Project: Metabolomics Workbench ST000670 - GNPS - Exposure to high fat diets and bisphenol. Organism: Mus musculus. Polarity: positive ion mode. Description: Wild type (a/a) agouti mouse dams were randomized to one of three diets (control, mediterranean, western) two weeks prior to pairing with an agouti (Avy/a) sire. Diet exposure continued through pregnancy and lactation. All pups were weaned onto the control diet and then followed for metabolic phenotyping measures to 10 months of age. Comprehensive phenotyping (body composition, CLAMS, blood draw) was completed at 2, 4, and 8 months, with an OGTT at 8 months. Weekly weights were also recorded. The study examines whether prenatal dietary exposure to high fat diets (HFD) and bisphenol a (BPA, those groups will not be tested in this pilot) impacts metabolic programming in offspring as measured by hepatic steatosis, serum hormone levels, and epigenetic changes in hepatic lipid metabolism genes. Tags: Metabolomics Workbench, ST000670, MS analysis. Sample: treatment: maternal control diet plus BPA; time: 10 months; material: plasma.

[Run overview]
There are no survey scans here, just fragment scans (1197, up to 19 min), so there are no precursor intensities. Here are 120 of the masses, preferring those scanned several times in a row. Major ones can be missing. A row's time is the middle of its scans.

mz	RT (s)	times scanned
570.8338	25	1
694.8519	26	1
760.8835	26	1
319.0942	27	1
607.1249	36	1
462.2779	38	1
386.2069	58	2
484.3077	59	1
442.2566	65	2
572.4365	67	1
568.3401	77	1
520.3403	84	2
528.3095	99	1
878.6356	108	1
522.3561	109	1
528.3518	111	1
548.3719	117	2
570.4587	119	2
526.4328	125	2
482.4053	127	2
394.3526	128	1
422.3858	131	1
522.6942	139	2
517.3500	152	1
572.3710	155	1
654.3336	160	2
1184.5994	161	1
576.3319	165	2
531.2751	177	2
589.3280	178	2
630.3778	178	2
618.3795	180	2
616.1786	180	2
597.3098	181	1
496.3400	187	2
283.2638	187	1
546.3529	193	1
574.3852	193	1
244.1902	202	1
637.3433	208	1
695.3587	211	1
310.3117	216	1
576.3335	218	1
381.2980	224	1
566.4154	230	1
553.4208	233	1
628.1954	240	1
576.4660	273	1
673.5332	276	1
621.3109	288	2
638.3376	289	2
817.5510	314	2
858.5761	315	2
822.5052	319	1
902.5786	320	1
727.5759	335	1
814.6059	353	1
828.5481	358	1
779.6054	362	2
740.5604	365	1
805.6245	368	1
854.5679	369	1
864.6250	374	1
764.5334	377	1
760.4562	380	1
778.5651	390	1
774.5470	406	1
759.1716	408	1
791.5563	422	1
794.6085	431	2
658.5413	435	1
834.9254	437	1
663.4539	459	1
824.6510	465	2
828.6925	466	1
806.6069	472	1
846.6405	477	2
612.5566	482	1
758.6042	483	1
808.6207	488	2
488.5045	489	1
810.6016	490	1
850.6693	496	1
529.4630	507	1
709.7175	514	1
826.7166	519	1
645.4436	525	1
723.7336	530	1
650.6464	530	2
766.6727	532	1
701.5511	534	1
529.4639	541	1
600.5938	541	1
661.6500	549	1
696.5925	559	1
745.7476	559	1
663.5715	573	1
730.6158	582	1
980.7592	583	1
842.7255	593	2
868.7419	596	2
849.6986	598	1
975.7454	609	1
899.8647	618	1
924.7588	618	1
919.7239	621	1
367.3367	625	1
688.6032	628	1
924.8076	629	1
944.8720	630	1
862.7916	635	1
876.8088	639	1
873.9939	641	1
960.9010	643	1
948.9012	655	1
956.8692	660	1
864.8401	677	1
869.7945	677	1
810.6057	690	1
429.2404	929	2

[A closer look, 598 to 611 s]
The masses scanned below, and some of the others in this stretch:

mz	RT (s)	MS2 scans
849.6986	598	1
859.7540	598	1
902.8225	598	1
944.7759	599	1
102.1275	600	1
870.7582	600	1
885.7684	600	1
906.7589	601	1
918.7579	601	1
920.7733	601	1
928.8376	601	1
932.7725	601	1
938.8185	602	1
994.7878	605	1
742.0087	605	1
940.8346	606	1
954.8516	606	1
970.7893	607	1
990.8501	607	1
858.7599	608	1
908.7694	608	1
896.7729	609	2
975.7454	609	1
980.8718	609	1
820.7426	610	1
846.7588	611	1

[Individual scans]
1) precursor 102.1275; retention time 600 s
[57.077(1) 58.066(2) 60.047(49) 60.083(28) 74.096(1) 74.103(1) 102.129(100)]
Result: Tentative composition C6H16N+.

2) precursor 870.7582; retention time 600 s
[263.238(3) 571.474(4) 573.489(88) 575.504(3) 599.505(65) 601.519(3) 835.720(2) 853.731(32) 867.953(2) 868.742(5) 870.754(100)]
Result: Lipid: TG 52:5 (C55H96O6, [M+NH4]+). Sum composition; the individual chains are not resolved.
Assigned peaks: 571.474 C37H63O4+ | 573.489 C37H65O4+ | 599.505 C39H67O4+ | 853.731 C55H97O6+ | 870.754 C55H100NO6+ precursor

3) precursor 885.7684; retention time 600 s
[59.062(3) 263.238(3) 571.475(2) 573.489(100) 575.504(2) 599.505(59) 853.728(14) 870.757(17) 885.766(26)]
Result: Tentative composition C55H101N2O6+. This ion alone may not settle the call.

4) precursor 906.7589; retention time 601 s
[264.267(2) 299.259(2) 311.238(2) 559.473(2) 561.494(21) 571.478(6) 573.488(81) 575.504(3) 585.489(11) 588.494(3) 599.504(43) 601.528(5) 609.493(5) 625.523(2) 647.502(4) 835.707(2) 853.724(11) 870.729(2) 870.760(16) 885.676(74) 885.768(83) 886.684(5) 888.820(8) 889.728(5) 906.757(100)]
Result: Tentative composition C58H100NO6+.

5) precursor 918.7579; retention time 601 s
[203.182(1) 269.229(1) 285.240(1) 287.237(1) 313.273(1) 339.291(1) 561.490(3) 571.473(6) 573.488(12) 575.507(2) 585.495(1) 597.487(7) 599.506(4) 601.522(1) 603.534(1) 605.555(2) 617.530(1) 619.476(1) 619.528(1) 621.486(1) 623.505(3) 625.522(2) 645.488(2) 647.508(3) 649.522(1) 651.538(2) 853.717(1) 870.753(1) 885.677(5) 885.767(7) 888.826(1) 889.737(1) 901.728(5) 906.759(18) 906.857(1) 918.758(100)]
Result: The ion is C59H100NO6+. Class: Glycerolipids. This scan alone may not settle the call.
Assigned peaks: 287.237 C20H31O+ | 313.273 C19H37O3+ | 339.291 C21H39O3+ | 561.490 C36H65O4+ | 571.473 C37H63O4+ | 573.488 C37H65O4+ | 575.507 C37H67O4+ | 597.487 C39H65O4+ | 599.506 C39H67O4+ | 601.522 C39H69O4+ | 603.534 C39H71O4+ | 605.555 C39H73O4+ | 619.476 C41H63O4+ | 619.528 C39H71O5+ | 621.486 C41H65O4+ | 623.505 C41H67O4+ | 625.522 C41H69O4+ | 645.488 C43H65O4+ | 647.508 C43H67O4+ | 649.522 C43H69O4+ | 651.538 C43H71O4+ | 889.737 C58H97O6+ | 901.728 C59H97O6+ | 918.758 C59H100NO6+ precursor

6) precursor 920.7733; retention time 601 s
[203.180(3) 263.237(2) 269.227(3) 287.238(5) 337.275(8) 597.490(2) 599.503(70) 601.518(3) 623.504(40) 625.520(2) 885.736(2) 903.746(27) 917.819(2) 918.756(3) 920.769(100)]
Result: Lipid: TG 56:8 (C59H98O6, [M+NH4]+). Only the total of carbons and double bonds is known.
Assigned peaks: 269.227 C20H29+ | 287.238 C20H31O+ | 337.275 C21H37O3+ | 599.503 C39H67O4+ | 601.518 C39H69O4+ | 623.504 C41H67O4+ | 903.746 C59H99O6+ | 920.769 C59H102NO6+ precursor

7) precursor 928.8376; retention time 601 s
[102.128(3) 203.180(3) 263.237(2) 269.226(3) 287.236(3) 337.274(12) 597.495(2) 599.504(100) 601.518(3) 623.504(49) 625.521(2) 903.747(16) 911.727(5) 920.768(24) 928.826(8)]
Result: Tentative composition C59H110NO6+.
Assigned peaks: 337.274 C21H37O3+ | 599.504 C39H67O4+ | 928.826 C59H110NO6+ precursor

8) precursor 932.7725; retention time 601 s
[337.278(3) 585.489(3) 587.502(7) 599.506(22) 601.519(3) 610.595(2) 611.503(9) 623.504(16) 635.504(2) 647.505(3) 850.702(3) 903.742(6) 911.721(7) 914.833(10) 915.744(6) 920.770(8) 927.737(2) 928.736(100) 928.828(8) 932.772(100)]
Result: Tentative composition C60H102NO6+.

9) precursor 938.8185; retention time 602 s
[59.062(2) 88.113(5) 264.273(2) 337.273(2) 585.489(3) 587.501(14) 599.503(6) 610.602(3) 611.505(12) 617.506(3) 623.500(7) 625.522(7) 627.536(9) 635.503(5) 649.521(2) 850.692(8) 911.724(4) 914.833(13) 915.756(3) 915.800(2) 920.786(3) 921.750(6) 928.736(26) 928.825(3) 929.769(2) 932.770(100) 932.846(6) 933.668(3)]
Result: The ion is C60H108NO6+.

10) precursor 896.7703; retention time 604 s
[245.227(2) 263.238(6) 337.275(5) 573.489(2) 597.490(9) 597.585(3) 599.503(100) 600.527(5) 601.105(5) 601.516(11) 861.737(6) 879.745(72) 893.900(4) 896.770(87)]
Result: [M+NH4]+ of TG 54:6, C57H98O6 (rule-based lipid annotation).
Assigned peaks: 263.238 C18H31O+ | 337.275 C21H37O3+ | 597.490 C39H65O4+ | 599.503 C39H67O4+ | 601.516 C39H69O4+ | 861.737 C57H97O5+ | 879.745 C57H99O6+ | 896.770 C57H102NO6+ precursor

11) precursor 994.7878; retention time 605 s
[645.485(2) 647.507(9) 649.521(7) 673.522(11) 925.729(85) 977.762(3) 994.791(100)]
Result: Tentative composition C65H104NO6+.
Assigned peaks: 647.507 C43H67O4+ | 649.521 C43H69O4+ | 673.522 C45H69O4+ | 925.729 C61H97O6+ | 994.791 C65H104NO6+ precursor

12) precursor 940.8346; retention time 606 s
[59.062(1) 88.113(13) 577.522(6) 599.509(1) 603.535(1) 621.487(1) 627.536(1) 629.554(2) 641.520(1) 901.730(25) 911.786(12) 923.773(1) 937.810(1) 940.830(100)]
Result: Tentative composition C60H110NO6+. This scan alone may not settle the call.
Assigned peaks: 577.522 C37H69O4+ | 603.535 C39H71O4+ | 629.554 C41H73O4+ | 940.830 C60H110NO6+ precursor

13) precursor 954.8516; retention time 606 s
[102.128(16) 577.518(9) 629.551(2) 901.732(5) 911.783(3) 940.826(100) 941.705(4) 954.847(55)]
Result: Tentative composition C61H112NO6+.
Assigned peaks: 577.518 C37H69O4+ | 940.826 C60H110NO6+ | 954.847 C61H112NO6+ precursor

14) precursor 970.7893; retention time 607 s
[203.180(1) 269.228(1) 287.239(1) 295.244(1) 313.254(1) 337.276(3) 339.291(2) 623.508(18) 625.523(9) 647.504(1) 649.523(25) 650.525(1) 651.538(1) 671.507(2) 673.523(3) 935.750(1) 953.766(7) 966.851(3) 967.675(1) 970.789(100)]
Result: triacylglycerol; TG 60:11; C63H100O6; [M+NH4]+. Sum composition; the individual chains are not resolved.
Assigned peaks: 203.180 C15H23+ | 269.228 C20H29+ | 337.276 C21H37O3+ | 339.291 C21H39O3+ | 623.508 C41H67O4+ | 625.523 C41H69O4+ | 647.504 C43H67O4+ | 649.523 C43H69O4+ | 671.507 C45H67O4+ | 673.523 C45H69O4+ | 953.766 C63H101O6+ | 970.789 C63H104NO6+ precursor

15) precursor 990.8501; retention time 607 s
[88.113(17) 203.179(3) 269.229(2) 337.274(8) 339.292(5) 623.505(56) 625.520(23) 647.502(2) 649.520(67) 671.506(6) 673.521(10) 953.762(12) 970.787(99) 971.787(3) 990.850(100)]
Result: Tentative composition C64H112NO6+.
Assigned peaks: 337.274 C21H37O3+ | 339.292 C21H39O3+ | 623.505 C41H67O4+ | 625.520 C41H69O4+ | 649.520 C43H69O4+ | 990.850 C64H112NO6+ precursor

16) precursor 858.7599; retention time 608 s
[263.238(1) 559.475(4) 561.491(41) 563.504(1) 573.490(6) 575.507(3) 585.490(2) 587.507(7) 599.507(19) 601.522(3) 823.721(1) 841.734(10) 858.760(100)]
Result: [M+NH4]+ of TG 51:4, C54H96O6 (rule-based lipid annotation).
Assigned peaks: 559.475 C36H63O4+ | 561.491 C36H65O4+ | 573.490 C37H65O4+ | 575.507 C37H67O4+ | 585.490 C38H65O4+ | 587.507 C38H67O4+ | 599.507 C39H67O4+ | 601.522 C39H69O4+ | 841.734 C54H97O6+ | 858.760 C54H100NO6+ precursor

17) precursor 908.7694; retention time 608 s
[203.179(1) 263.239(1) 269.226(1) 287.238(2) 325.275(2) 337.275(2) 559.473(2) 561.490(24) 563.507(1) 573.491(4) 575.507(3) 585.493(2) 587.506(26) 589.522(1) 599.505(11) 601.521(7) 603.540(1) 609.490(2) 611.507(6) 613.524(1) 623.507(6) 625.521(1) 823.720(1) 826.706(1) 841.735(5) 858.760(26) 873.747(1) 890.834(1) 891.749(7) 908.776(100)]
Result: The ion is C58H102NO6+. Class: Glycerolipids.
Assigned peaks: 287.238 C20H31O+ | 325.275 C20H37O3+ | 337.275 C21H37O3+ | 559.473 C36H63O4+ | 561.490 C36H65O4+ | 573.491 C37H65O4+ | 575.507 C37H67O4+ | 585.493 C38H65O4+ | 587.506 C38H67O4+ | 589.522 C38H69O4+ | 599.505 C39H67O4+ | 601.521 C39H69O4+ | 609.490 C40H65O4+ | 611.507 C40H67O4+ | 623.507 C41H67O4+ | 841.735 C54H97O6+ | 858.760 C54H100NO6+ | 891.749 C58H99O6+ | 908.776 C58H102NO6+ precursor

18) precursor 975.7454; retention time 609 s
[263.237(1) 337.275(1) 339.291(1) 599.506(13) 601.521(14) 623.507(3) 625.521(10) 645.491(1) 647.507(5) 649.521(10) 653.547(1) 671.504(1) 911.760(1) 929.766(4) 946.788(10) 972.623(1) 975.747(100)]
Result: Comes out with scan 14, and together they fit one molecule, C63H100O6, as [M+NH4]+ there and [M+Na]+ here. The ion is then C63H100NaO6+.
Assigned peaks: 337.275 C21H37O3+ | 339.291 C21H39O3+ | 975.747 C63H100NaO6+ precursor

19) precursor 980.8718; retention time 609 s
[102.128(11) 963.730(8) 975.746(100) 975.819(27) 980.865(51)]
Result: Tentative composition C63H114NO6+. This scan alone may not settle the call. Much of the strong signal is not assigned to this ion.

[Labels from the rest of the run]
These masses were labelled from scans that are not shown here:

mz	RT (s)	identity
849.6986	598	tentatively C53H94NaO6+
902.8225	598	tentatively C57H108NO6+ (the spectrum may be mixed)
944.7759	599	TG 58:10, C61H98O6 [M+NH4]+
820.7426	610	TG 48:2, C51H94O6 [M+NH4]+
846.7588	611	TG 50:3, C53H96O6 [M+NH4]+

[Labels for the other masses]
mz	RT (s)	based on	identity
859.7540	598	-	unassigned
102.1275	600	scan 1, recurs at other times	tentatively C6H16N+ (perhaps background, or a peak's tail)
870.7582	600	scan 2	TG 52:5, C55H96O6 [M+NH4]+
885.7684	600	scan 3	tentatively C55H101N2O6+
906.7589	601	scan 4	tentatively C58H100NO6+
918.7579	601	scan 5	probably C59H100NO6+
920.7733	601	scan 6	TG 56:8, C59H98O6 [M+NH4]+
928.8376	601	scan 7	tentatively C59H110NO6+
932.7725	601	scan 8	tentatively C60H102NO6+
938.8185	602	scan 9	probably C60H108NO6+
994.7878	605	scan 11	tentatively C65H104NO6+
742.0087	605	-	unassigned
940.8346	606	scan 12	tentatively C60H110NO6+
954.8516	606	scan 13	tentatively C61H112NO6+
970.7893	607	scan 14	TG 60:11, C63H100O6 [M+NH4]+
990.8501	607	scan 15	tentatively C64H112NO6+
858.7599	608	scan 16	TG 51:4, C54H96O6 [M+NH4]+
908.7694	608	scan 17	C58H102NO6+
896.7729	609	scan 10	TG 54:6, C57H98O6 [M+NH4]+
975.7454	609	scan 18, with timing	probably [M+Na]+ of the molecule that gives 970.7893 (TG 60:11)
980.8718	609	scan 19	tentatively C63H114NO6+ (the spectrum may be mixed)

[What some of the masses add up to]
- At 607 s, 2 masses probably come from one molecule, TG 60:11 (C63H100O6): 970.7893 [M+NH4]+ and 975.7454 [M+Na]+.